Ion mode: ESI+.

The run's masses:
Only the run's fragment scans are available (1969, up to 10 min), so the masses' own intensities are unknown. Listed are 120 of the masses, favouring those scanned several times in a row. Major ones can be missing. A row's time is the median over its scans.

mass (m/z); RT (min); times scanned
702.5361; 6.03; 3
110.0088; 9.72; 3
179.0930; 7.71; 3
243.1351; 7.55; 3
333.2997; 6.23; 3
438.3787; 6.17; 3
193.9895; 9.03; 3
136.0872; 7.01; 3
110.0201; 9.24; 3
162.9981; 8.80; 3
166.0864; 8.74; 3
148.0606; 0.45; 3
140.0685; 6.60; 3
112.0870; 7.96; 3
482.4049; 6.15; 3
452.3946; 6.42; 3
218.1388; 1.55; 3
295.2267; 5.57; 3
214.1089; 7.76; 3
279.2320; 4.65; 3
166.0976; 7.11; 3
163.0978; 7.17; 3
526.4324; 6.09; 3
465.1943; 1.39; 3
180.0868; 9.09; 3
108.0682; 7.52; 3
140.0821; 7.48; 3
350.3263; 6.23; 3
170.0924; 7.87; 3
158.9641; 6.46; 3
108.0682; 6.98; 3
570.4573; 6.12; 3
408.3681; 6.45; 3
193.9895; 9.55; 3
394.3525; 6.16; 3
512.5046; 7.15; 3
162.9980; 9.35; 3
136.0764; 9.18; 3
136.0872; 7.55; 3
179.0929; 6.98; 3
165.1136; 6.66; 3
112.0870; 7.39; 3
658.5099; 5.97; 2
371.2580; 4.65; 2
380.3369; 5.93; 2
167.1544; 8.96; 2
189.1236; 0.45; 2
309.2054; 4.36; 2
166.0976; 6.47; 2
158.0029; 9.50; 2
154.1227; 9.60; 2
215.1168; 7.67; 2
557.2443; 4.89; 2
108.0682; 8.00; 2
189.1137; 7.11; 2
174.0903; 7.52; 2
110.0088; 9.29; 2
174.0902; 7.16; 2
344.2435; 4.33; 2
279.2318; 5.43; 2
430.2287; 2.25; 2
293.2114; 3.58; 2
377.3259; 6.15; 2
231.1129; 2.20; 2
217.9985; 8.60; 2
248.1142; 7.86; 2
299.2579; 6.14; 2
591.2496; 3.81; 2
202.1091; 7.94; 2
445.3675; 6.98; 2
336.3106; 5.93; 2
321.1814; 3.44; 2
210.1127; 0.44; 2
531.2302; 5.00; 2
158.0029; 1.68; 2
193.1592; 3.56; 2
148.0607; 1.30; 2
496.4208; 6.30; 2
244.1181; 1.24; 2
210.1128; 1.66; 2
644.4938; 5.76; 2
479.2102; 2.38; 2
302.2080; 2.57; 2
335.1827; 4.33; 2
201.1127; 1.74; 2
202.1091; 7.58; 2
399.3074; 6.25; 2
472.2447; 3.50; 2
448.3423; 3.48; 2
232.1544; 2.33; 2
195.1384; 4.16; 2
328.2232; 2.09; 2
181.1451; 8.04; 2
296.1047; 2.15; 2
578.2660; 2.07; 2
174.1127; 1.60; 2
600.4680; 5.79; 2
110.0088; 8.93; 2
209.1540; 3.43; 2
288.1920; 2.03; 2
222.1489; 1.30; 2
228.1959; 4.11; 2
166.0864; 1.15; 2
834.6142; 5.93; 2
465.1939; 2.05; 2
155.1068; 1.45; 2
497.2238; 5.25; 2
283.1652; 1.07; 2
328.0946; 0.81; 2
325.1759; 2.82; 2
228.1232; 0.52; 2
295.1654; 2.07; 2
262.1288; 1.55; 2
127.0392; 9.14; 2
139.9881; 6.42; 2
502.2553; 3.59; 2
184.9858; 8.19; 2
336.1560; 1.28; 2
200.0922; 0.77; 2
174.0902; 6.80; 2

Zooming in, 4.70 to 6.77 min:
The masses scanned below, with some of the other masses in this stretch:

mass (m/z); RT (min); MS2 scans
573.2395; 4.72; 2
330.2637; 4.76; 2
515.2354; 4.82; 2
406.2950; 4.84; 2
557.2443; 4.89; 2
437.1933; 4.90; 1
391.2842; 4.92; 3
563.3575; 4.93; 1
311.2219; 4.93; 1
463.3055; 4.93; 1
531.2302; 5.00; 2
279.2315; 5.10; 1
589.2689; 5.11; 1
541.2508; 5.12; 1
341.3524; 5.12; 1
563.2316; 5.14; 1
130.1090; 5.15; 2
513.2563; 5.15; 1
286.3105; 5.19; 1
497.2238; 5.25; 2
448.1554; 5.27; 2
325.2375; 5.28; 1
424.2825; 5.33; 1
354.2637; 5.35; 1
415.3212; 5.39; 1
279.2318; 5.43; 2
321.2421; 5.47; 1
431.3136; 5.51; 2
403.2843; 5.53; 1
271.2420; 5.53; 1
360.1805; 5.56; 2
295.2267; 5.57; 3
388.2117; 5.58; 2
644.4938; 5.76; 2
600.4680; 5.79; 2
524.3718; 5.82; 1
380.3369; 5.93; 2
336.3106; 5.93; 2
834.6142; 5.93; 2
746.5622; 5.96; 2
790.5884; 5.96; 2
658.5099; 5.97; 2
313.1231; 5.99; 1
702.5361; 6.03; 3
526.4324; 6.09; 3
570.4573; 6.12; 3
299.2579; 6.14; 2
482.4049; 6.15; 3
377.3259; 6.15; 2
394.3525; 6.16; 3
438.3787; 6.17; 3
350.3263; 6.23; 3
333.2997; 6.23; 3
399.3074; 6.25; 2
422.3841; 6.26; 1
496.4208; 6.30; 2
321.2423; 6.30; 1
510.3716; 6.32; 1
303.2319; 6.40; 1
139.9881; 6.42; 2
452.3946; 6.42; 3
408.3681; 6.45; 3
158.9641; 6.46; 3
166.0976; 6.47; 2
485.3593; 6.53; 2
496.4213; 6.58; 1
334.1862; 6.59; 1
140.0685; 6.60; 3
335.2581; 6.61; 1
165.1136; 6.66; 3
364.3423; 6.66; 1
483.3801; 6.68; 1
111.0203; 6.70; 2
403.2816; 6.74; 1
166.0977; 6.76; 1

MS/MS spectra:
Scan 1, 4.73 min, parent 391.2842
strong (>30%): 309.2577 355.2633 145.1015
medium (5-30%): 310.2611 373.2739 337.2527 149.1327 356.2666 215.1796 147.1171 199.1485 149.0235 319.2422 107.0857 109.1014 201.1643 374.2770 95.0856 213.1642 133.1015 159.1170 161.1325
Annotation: Neutral formula C24H38O4 ([M+H]+); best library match 12-Ketolithocholic acid, SMILES C(CC(=O)O)C(C)C1CCC2C3CCC4CC(O)CCC4(C)C3CC(=O)C12C. (Lipids and lipid-like molecules / Steroids and steroid derivatives).
Peaks: 95.0856: C7H11+; 107.0857: C8H11+; 109.1014: C8H13+; 133.1015: C10H13+; 145.1015: C11H13+; 147.1171: C11H15+; 149.1327: C11H17+; 159.1170: C12H15+; 161.1325: C12H17+; 199.1485: C15H19+; 201.1643: C15H21+; 213.1642: C16H21+; 215.1796: C16H23+; 309.2577: C23H33+; 319.2422: C24H31+; 337.2527: C24H33O+; 355.2633: C24H35O2+; 373.2739: C24H37O3+

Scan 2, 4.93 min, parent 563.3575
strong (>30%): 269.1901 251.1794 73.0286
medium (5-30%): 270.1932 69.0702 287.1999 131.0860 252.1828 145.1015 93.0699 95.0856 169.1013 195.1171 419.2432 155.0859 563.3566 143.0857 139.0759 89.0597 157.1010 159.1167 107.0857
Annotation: Ion C32H51O8+, likely [M+H]+ of C32H50O8; structure open. Estimated probability 0.97. Class: Steroids and steroid derivatives.
Peaks: 69.0702: C5H9+; 73.0286: C3H5O2+; 93.0699: C7H9+; 95.0856: C7H11+; 107.0857: C8H11+; 131.0860: C10H11+; 139.0759: C8H11O2+; 143.0857: C11H11+; 145.1015: C11H13+; 155.0859: C12H11+; 157.1010: C12H13+; 159.1167: C12H15+; 169.1013: C13H13+; 195.1171: C15H15+; 251.1794: C19H23+; 269.1901: C19H25O+; 287.1999: C19H27O2+; 419.2432: C24H35O6+; 563.3566: C32H51O8+ precursor
Candidates for C32H50O8 [M+H]+, with the chance of each: CC1CCC2(OC1)OC1CC3C4CC=C5CC(O)CC(OC6OCC(O)C(O)C6O)C5(C)C4CCC3(C)C1C2C (in silico) 0.07; CC1CCC2(OC1)OC1CC3C4CC=C5CC(OC6OCC(O)C(O)C6O)CC(O)C5(C)C4CCC3(C)C1C2C (in silico) 0.03; other 0.90

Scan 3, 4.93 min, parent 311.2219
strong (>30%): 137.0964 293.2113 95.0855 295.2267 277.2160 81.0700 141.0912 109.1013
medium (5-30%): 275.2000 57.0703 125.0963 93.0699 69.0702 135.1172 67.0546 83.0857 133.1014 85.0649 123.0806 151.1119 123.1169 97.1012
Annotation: The ion is C18H31O4+. Estimated probability 1.00.
Peaks: 57.0703: C4H9+; 67.0546: C5H7+; 69.0702: C5H9+; 81.0700: C6H9+; 83.0857: C6H11+; 85.0649: C5H9O+; 93.0699: C7H9+; 95.0855: C7H11+; 97.1012: C7H13+; 109.1013: C8H13+; 123.0806: C8H11O+; 123.1169: C9H15+; 125.0963: C8H13O+; 133.1014: C10H13+; 135.1172: C10H15+; 137.0964: C9H13O+; 141.0912: C8H13O2+; 151.1119: C10H15O+; 275.2000: C18H27O2+; 293.2113: C18H29O3+

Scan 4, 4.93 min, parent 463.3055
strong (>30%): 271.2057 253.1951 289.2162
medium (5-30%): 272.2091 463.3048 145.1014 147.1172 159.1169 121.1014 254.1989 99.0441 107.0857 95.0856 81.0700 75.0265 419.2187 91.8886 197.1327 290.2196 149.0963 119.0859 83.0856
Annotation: Ion C27H43O6+, likely [M+H]+ of C27H42O6; structure open. Estimated probability 0.94.
Peaks: 81.0700: C6H9+; 83.0856: C6H11+; 95.0856: C7H11+; 99.0441: C5H7O2+; 107.0857: C8H11+; 119.0859: C9H11+; 121.1014: C9H13+; 145.1014: C11H13+; 147.1172: C11H15+; 149.0963: C10H13O+; 159.1169: C12H15+; 197.1327: C15H17+; 253.1951: C19H25+; 271.2057: C19H27O+; 289.2162: C19H29O2+; 463.3048: C27H43O6+ precursor

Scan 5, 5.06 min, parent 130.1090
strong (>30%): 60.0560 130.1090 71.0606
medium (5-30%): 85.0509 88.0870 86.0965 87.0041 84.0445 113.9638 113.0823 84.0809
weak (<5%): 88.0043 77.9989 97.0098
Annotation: Ion C4H12N5+, likely [M+H]+ of C4H11N5; structure open. Estimated probability 1.00.
Peaks: 71.0606: C3H7N2+; 88.0870: C3H10N3+; 113.0823: C4H9N4+; 130.1090: C4H12N5+ precursor

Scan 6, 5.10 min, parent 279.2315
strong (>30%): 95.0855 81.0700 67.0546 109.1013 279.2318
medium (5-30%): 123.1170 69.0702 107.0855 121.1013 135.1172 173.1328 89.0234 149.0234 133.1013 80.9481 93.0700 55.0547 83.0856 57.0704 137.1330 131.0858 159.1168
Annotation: The ion is C18H31O2+. Estimated probability 1.00. Class: Fatty Acyls.
Peaks: 55.0547: C4H7+; 57.0704: C4H9+; 67.0546: C5H7+; 69.0702: C5H9+; 81.0700: C6H9+; 83.0856: C6H11+; 93.0700: C7H9+; 95.0855: C7H11+; 107.0855: C8H11+; 109.1013: C8H13+; 121.1013: C9H13+; 123.1170: C9H15+; 131.0858: C10H11+; 133.1013: C10H13+; 135.1172: C10H15+; 137.1330: C10H17+; 279.2318: C18H31O2+ precursor

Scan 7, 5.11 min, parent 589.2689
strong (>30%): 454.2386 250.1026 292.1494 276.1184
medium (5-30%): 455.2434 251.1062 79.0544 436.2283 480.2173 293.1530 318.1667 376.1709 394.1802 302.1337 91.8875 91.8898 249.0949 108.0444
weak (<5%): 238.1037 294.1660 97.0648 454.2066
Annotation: Ion C34H38FN2O6+, likely [M+H]+ of C34H37FN2O6; structure open. Estimated probability 0.99. Class: Pyrroles.
Peaks: 79.0544: C6H7+; 97.0648: C6H9O+; 108.0444: C6H6NO+; 238.1037: C16H13FN+; 250.1026: C17H13FN+; 276.1184: C19H15FN+; 292.1494: C20H19FN+; 294.1660: C20H21FN+; 302.1337: C21H17FN+; 318.1667: C22H21FN+; 394.1802: C27H24NO2+
Candidates for C34H37FN2O6 [M+H]+, with the chance of each: COC(=O)CC(O)CC(O)CCn1c(-c2ccc(F)cc2)c(-c2ccccc2)c(C(=O)Nc2ccc(O)cc2)c1C(C)C (in silico) 0.06; COC(=O)CC(O)CC(O)CCn1c(-c2ccc(F)cc2)c(-c2ccccc2)c(C(=O)Nc2ccccc2O)c1C(C)C (in silico) 0.06; other 0.88

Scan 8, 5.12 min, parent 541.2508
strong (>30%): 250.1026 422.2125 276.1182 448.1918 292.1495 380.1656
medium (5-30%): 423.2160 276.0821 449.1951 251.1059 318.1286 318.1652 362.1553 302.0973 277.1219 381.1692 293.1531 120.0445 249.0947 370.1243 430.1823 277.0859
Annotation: The ion is C33H34FN2O4+. Estimated probability 1.00.
Peaks: 120.0445: C7H6NO+; 250.1026: C17H13FN+; 276.1182: C19H15FN+; 292.1495: C20H19FN+; 318.1652: C22H21FN+; 370.1243: C24H17FNO2+; 430.1823: C27H25FNO3+

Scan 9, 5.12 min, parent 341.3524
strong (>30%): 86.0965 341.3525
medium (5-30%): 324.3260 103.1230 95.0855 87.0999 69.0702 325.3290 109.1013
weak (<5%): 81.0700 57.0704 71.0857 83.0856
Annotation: Ion C21H45N2O+, likely [M+H]+ of C21H44N2O; structure open. Estimated probability 0.97. Class: Fatty Acyls.
Peaks: 57.0704: C4H9+; 69.0702: C5H9+; 81.0700: C6H9+; 86.0965: C5H12N+; 95.0855: C7H11+; 103.1230: C5H15N2+; 109.1013: C8H13+; 324.3260: C21H42NO+; 341.3525: C21H45N2O+ precursor
Candidates for C21H44N2O [M+H]+, with the chance of each: N-(5-aminopentyl)hexadecanamide, CCCCCCCCCCCCCCCC(=O)NCCCCCN (in silico) 0.11; other 0.89

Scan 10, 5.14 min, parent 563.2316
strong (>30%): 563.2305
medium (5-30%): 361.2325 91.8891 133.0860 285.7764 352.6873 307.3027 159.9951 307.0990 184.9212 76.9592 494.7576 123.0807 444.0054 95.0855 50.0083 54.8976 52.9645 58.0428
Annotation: [M+Na]+ of C33H33FN2O4; a weak lead is atorvastatin lactone, CC(C)c1c(C(=O)Nc2ccccc2)c(-c2ccccc2)c(-c2ccc(F)cc2)n1CCC1CC(O)CC(=O)O1 or something close to it.

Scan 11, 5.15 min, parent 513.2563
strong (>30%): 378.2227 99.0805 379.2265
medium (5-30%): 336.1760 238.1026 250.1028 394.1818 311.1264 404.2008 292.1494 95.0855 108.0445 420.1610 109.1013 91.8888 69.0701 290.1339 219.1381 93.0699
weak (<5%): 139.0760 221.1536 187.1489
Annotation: Ion C32H34FN2O3+; neutral C32H33FN2O3, RDBE 17; structure open.
Peaks: 69.0701: C5H9+; 93.0699: C7H9+; 95.0855: C7H11+; 99.0805: C6H11O+; 108.0445: C6H6NO+; 109.1013: C8H13+; 219.1381: C14H19O2+; 221.1536: C14H21O2+; 238.1026: C16H13FN+; 250.1028: C17H13FN+; 290.1339: C20H17FN+; 292.1494: C20H19FN+; 404.2008: C29H26NO+

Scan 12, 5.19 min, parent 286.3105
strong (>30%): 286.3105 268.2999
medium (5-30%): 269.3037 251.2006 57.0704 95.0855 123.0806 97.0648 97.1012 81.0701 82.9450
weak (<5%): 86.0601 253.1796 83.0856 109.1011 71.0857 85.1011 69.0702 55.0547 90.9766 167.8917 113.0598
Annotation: Ion C18H40NO+, likely [M+H]+ of C18H39NO; structure open. Estimated probability 0.84.
Peaks: 55.0547: C4H7+; 57.0704: C4H9+; 69.0702: C5H9+; 71.0857: C5H11+; 81.0701: C6H9+; 83.0856: C6H11+; 85.1011: C6H13+; 95.0855: C7H11+; 97.1012: C7H13+; 109.1011: C8H13+; 268.2999: C18H38N+; 286.3105: C18H40NO+ precursor

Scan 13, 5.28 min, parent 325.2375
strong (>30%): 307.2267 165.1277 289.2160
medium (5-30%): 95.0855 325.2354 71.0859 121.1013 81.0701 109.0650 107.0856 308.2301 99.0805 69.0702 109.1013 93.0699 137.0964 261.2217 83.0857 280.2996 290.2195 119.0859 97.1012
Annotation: The ion is C19H33O4+. Estimated probability 1.00.
Peaks: 69.0702: C5H9+; 71.0859: C5H11+; 81.0701: C6H9+; 83.0857: C6H11+; 93.0699: C7H9+; 95.0855: C7H11+; 97.1012: C7H13+; 99.0805: C6H11O+; 107.0856: C8H11+; 109.0650: C7H9O+; 109.1013: C8H13+; 119.0859: C9H11+; 121.1013: C9H13+; 137.0964: C9H13O+; 165.1277: C11H17O+; 261.2217: C18H29O+; 289.2160: C19H29O2+; 307.2267: C19H31O3+; 325.2354: C19H33O4+ precursor

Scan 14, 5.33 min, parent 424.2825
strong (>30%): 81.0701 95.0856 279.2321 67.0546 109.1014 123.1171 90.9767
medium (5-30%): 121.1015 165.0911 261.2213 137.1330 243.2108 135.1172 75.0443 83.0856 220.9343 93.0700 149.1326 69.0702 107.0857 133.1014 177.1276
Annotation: Candidate ion formulas, none certain: C20H43NO6P+, score 0.66. If right, neutral C20H42NO6P, [M+H]+. If C20H43NO6P+: fragment formulas: 279.2321 C18H31O2+, 261.2213 C18H29O+, 243.2108 C18H27+, 177.1276 C12H17O+, 165.0911 C10H13O2+, 149.1326 C11H17+, 137.1330 C10H17+, 135.1172 C10H15+, 133.1014 C10H13+, 123.1171 C9H15+, 121.1015 C9H13+, 109.1014 C8H13+, 107.0857 C8H11+, 95.0856 C7H11+, 93.0700 C7H9+, 83.0856 C6H11+, 81.0701 C6H9+, 75.0443 C3H7O2+, 69.0702 C5H9+, 67.0546 C5H7+.

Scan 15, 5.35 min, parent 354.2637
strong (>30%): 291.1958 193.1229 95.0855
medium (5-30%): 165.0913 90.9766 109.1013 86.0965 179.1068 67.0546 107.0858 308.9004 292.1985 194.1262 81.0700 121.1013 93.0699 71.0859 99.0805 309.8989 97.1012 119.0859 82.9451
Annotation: The ion is C20H36NO4+. Estimated probability 0.99.
Peaks: 67.0546: C5H7+; 71.0859: C5H11+; 81.0700: C6H9+; 93.0699: C7H9+; 95.0855: C7H11+; 97.1012: C7H13+; 99.0805: C6H11O+; 107.0858: C8H11+; 109.1013: C8H13+; 119.0859: C9H11+; 121.1013: C9H13+; 165.0913: C10H13O2+; 179.1068: C11H15O2+; 193.1229: C12H17O2+; 291.1958: C18H27O3+

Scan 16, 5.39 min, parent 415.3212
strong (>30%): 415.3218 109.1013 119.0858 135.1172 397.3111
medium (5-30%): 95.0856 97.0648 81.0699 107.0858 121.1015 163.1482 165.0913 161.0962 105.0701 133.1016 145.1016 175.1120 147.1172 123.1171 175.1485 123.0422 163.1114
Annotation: The ion is C27H43O3+. Estimated probability 0.98.
Peaks: 81.0699: C6H9+; 95.0856: C7H11+; 97.0648: C6H9O+; 105.0701: C8H9+; 107.0858: C8H11+; 109.1013: C8H13+; 119.0858: C9H11+; 121.1015: C9H13+; 123.1171: C9H15+; 133.1016: C10H13+; 135.1172: C10H15+; 145.1016: C11H13+; 147.1172: C11H15+; 161.0962: C11H13O+; 163.1114: C11H15O+; 163.1482: C12H19+; 165.0913: C10H13O2+; 175.1120: C12H15O+; 175.1485: C13H19+; 397.3111: C27H41O2+; 415.3218: C27H43O3+ precursor

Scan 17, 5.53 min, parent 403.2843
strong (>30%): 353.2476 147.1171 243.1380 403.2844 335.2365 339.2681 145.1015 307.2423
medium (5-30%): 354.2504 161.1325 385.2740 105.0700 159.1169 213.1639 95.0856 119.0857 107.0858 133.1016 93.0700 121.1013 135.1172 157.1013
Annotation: The ion is C25H39O4+. Estimated probability 0.99. Class: Steroids and steroid derivatives.
Peaks: 93.0700: C7H9+; 95.0856: C7H11+; 105.0700: C8H9+; 107.0858: C8H11+; 119.0857: C9H11+; 121.1013: C9H13+; 133.1016: C10H13+; 135.1172: C10H15+; 145.1015: C11H13+; 147.1171: C11H15+; 157.1013: C12H13+; 159.1169: C12H15+; 161.1325: C12H17+; 213.1639: C16H21+; 243.1380: C16H19O2+; 307.2423: C23H31+; 335.2365: C24H31O+; 339.2681: C24H35O+; 353.2476: C24H33O2+; 385.2740: C25H37O3+; 403.2844: C25H39O4+ precursor
Candidates, with the chance of each: COC(=O)CCC(C)C1CCC2C3CCC4CC(O)CCC4(C)C3=CC(=O)C12C as [M+H]+ 0.23; COC(=O)CCC(C)C1CCC2C3C(O)CC4CC(O)CCC4(C)C3CC(=O)C12C as [M+H-H2O]+ 0.06; other 0.71

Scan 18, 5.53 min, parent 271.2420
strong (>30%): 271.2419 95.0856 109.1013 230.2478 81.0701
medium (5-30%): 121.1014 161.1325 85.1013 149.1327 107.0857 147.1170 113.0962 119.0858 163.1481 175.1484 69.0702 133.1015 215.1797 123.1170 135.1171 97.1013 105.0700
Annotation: The ion is C20H31+. Estimated probability 1.00.
Peaks: 69.0702: C5H9+; 81.0701: C6H9+; 85.1013: C6H13+; 95.0856: C7H11+; 97.1013: C7H13+; 105.0700: C8H9+; 107.0857: C8H11+; 109.1013: C8H13+; 119.0858: C9H11+; 121.1014: C9H13+; 123.1170: C9H15+; 133.1015: C10H13+; 135.1171: C10H15+; 147.1170: C11H15+; 149.1327: C11H17+; 161.1325: C12H17+; 163.1481: C12H19+; 175.1484: C13H19+; 215.1797: C16H23+; 271.2419: C20H31+ precursor

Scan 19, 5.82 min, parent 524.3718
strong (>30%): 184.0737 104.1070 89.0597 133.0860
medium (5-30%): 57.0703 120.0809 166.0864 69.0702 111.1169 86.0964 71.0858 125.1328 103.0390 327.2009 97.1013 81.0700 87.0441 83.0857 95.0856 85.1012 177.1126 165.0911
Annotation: lysophosphatidylcholine; LPC 18:0; C26H54NO7P; [M+H]+. Branching and the place of the chain on the backbone are not determined.
Peaks: 57.0703: C4H9+; 69.0702: C5H9+; 71.0858: C5H11+; 81.0700: C6H9+; 83.0857: C6H11+; 85.1012: C6H13+; 86.0964: C5H12N+; 87.0441: C4H7O2+; 95.0856: C7H11+; 97.1013: C7H13+; 103.0390: C4H7O3+; 104.1070: C5H14NO+; 111.1169: C8H15+; 120.0809: C8H10N+; 125.1328: C9H17+; 165.0911: C10H13O2+; 166.0864: C9H12NO2+; 184.0737: C5H15NO4P+

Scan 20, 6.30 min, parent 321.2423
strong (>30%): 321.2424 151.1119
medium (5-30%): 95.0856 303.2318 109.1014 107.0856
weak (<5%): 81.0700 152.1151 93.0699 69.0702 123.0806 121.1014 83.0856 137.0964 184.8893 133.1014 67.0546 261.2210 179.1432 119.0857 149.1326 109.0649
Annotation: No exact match. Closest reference: FA 18:3;O ([M+H]+ 295.2268), shifted by +26.0157 (+C2H2). 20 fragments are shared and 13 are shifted. Formula C20H32O3, [M+H]+. Treat the relationship as a lead only.
Peaks: 67.0546: C5H7+; 69.0702: C5H9+; 81.0700: C6H9+; 83.0856: C6H11+; 93.0699: C7H9+; 95.0856: C7H11+; 107.0856: C8H11+; 109.0649: C7H9O+; 109.1014: C8H13+; 119.0857: C9H11+; 121.1014: C9H13+; 123.0806: C8H11O+; 133.1014: C10H13+; 137.0964: C9H13O+; 149.1326: C11H17+; 151.1119: C10H15O+; 179.1432: C12H19O+; 303.2318: C20H31O2+; 321.2424: C20H33O3+ precursor

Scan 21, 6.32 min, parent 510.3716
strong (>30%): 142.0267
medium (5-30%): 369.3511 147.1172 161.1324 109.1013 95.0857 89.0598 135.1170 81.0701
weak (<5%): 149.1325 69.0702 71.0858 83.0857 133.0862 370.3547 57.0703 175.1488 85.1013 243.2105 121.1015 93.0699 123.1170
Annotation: [M+H]+ of C29H52NO4P; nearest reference CC(C)CCCC(C)C1CCC2C3CC=C4CC(OP(=O)(O)OCCN)CCC4(C)C3CCC12C, or a close isomer.
Peaks: 69.0702: C5H9+; 71.0858: C5H11+; 81.0701: C6H9+; 83.0857: C6H11+; 93.0699: C7H9+; 95.0857: C7H11+; 109.1013: C8H13+; 121.1015: C9H13+; 123.1170: C9H15+; 135.1170: C10H15+; 142.0267: C2H9NO4P+; 147.1172: C11H15+; 149.1325: C11H17+; 161.1324: C12H17+; 175.1488: C13H19+; 243.2105: C18H27+; 369.3511: C27H45+

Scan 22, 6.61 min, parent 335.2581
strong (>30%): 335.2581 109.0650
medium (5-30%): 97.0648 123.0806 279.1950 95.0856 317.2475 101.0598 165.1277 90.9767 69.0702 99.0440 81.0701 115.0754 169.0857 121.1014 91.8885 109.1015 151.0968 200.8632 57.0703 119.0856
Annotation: The ion is C21H35O3+. Estimated probability 0.98.
Peaks: 57.0703: C4H9+; 69.0702: C5H9+; 81.0701: C6H9+; 95.0856: C7H11+; 97.0648: C6H9O+; 99.0440: C5H7O2+; 101.0598: C5H9O2+; 109.0650: C7H9O+; 109.1015: C8H13+; 115.0754: C6H11O2+; 119.0856: C9H11+; 121.1014: C9H13+; 123.0806: C8H11O+; 165.1277: C11H17O+; 169.0857: C9H13O3+; 279.1950: C17H27O3+; 317.2475: C21H33O2+; 335.2581: C21H35O3+ precursor

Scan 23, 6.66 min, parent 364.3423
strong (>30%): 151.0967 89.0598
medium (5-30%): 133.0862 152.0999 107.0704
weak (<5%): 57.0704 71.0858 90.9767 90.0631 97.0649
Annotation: [M+NH4]+ of C20H42O4; a weak lead is 2-[2-(2-tetradecoxyethoxy)ethoxy]ethanol, CCCCCCCCCCCCCCOCCOCCOCCO or something close to it. Estimated probability 0.59. Class: Organooxygen compounds.
Peaks: 107.0704: C4H11O3+; 151.0967: C6H15O4+

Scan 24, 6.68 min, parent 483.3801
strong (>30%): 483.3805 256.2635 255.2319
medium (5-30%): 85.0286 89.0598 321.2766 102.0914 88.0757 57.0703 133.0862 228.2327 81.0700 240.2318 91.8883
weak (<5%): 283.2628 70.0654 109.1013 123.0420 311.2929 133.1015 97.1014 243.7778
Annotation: Fragments with one fitting formula: 133.0862 C6H13O3+, 109.1013 C8H13+, 102.0914 C5H12NO+, 89.0598 C4H9O2+, 88.0757 C4H10NO+, 85.0286 C4H5O2+, 81.0700 C6H9+, 70.0654 C4H8N+, 57.0703 C4H9+. Possible markers: 89.0598 (polyethylene glycol unit).

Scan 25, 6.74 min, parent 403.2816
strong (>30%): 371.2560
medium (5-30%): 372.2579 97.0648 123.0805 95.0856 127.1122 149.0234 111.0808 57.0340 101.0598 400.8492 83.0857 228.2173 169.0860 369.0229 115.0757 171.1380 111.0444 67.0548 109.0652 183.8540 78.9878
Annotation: Tentative composition C23H40NaO4+. This scan alone may not settle the call. Estimated probability 0.80.
Peaks: 57.0340: C3H5O+; 67.0548: C5H7+; 83.0857: C6H11+; 95.0856: C7H11+; 97.0648: C6H9O+; 101.0598: C5H9O2+; 109.0652: C7H9O+; 111.0444: C6H7O2+; 111.0808: C7H11O+; 115.0757: C6H11O2+; 123.0805: C8H11O+; 127.1122: C8H15O+; 169.0860: C9H13O3+; 171.1380: C10H19O2+; 371.2560: C22H36NaO3+

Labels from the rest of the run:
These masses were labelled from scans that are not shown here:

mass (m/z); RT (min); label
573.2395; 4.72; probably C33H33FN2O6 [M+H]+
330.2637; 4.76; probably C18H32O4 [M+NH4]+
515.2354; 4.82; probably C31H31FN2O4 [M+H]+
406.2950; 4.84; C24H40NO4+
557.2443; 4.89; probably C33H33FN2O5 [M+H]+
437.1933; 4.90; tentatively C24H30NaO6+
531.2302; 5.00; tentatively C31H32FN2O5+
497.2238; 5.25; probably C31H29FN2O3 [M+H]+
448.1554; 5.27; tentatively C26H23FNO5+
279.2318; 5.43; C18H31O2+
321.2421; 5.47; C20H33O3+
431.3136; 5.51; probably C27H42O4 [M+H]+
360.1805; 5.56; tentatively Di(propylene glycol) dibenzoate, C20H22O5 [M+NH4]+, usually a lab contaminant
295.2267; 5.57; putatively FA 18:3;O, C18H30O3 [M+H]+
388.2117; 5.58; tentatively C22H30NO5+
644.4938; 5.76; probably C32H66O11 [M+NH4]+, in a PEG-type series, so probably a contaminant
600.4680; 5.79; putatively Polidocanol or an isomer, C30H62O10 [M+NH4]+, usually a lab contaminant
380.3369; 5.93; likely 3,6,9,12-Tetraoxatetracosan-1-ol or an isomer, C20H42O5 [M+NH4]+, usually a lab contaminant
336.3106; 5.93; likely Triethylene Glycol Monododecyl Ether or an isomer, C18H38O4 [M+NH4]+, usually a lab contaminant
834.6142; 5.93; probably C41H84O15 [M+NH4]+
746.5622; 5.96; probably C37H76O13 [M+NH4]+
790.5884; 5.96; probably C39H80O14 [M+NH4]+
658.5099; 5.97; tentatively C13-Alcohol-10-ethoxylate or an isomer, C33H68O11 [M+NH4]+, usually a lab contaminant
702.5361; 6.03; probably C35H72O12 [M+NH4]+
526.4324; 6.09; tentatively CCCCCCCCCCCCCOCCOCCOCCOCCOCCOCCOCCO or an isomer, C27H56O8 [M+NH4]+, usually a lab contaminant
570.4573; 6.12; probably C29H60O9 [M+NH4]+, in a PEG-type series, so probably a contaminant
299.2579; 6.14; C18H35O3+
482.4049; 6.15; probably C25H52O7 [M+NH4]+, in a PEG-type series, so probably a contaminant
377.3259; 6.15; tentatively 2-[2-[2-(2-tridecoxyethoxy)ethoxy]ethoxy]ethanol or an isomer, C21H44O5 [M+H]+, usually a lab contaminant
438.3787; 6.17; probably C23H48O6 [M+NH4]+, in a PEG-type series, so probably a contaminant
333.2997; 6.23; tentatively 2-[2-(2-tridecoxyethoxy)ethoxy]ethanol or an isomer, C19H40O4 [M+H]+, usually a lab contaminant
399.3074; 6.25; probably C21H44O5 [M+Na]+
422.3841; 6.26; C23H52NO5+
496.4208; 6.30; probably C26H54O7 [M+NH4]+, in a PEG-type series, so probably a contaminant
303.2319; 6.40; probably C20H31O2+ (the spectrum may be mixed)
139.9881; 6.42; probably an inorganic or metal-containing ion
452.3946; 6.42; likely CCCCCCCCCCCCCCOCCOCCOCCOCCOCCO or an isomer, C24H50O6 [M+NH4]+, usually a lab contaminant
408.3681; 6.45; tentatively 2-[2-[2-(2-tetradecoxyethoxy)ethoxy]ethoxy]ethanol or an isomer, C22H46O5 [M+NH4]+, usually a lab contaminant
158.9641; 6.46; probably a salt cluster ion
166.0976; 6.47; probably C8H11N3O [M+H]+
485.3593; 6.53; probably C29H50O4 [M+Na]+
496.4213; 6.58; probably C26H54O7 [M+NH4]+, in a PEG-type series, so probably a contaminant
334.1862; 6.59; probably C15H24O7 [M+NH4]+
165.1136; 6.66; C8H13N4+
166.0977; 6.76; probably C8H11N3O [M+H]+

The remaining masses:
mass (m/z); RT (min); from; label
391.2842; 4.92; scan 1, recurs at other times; putatively 12-Ketolithocholic acid, C24H38O4 [M+H]+ (perhaps background, or a peak's tail)
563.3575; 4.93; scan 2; probably C32H50O8 [M+H]+
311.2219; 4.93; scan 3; C18H31O4+
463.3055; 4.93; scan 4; probably C27H42O6 [M+H]+
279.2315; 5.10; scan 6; C18H31O2+
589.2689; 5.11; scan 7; probably C34H37FN2O6 [M+H]+
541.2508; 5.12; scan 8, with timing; probably [M+H]+ of the molecule that gives 563.2316 (tentatively atorvastatin lactone or an isomer)
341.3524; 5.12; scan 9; probably C21H44N2O [M+H]+
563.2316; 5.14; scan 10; tentatively atorvastatin lactone or an isomer, C33H33FN2O4 [M+Na]+
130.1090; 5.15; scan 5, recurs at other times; probably C4H11N5 [M+H]+ (perhaps background, or a peak's tail)
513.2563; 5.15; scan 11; C32H34FN2O3+
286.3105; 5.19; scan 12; probably C18H39NO [M+H]+
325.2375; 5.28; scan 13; C19H33O4+
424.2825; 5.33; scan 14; unknown
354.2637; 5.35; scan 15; C20H36NO4+
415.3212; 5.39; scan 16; C27H43O3+
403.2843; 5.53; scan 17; C25H39O4+
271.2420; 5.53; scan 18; C20H31+
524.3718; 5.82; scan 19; LPC 18:0, C26H54NO7P [M+H]+
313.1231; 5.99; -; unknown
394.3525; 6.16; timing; probably [M+NH4]+ of the molecule that gives 377.3259 (C21H44O5), usually a lab contaminant
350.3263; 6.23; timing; probably [M+NH4]+ of the molecule that gives 333.2997 (tentatively 2-[2-(2-tridecoxyethoxy)ethoxy]ethanol or an isomer), usually a lab contaminant
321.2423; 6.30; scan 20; probably C20H32O3 [M+H]+
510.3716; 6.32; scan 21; tentatively CC(C)CCCC(C)C1CCC2C3CC=C4CC(OP(=O)(O)OCCN)CCC4(C)C3CCC12C or an isomer, C29H52NO4P [M+H]+
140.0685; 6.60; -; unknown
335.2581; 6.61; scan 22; C21H35O3+
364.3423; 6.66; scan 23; tentatively 2-[2-(2-tetradecoxyethoxy)ethoxy]ethanol or an isomer, C20H42O4 [M+NH4]+, usually a lab contaminant
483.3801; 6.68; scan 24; unknown
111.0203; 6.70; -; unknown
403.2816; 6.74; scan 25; tentatively C23H40NaO4+

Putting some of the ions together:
- At 5.14 min, 2 masses probably come from one molecule, tentatively atorvastatin lactone or an isomer (C33H33FN2O4): 563.2316 [M+Na]+ and 541.2508 [M+H]+.
- At 6.15 min, 2 masses probably come from one molecule, tentatively 2-[2-[2-(2-tridecoxyethoxy)ethoxy]ethoxy]ethanol or an isomer (C21H44O5), usually a lab contaminant: 377.3259 [M+H]+ and 394.3525 [M+NH4]+.
- At 6.23 min, 2 masses probably come from one molecule, tentatively 2-[2-(2-tridecoxyethoxy)ethoxy]ethanol or an isomer (C19H40O4), usually a lab contaminant: 333.2997 [M+H]+ and 350.3263 [M+NH4]+.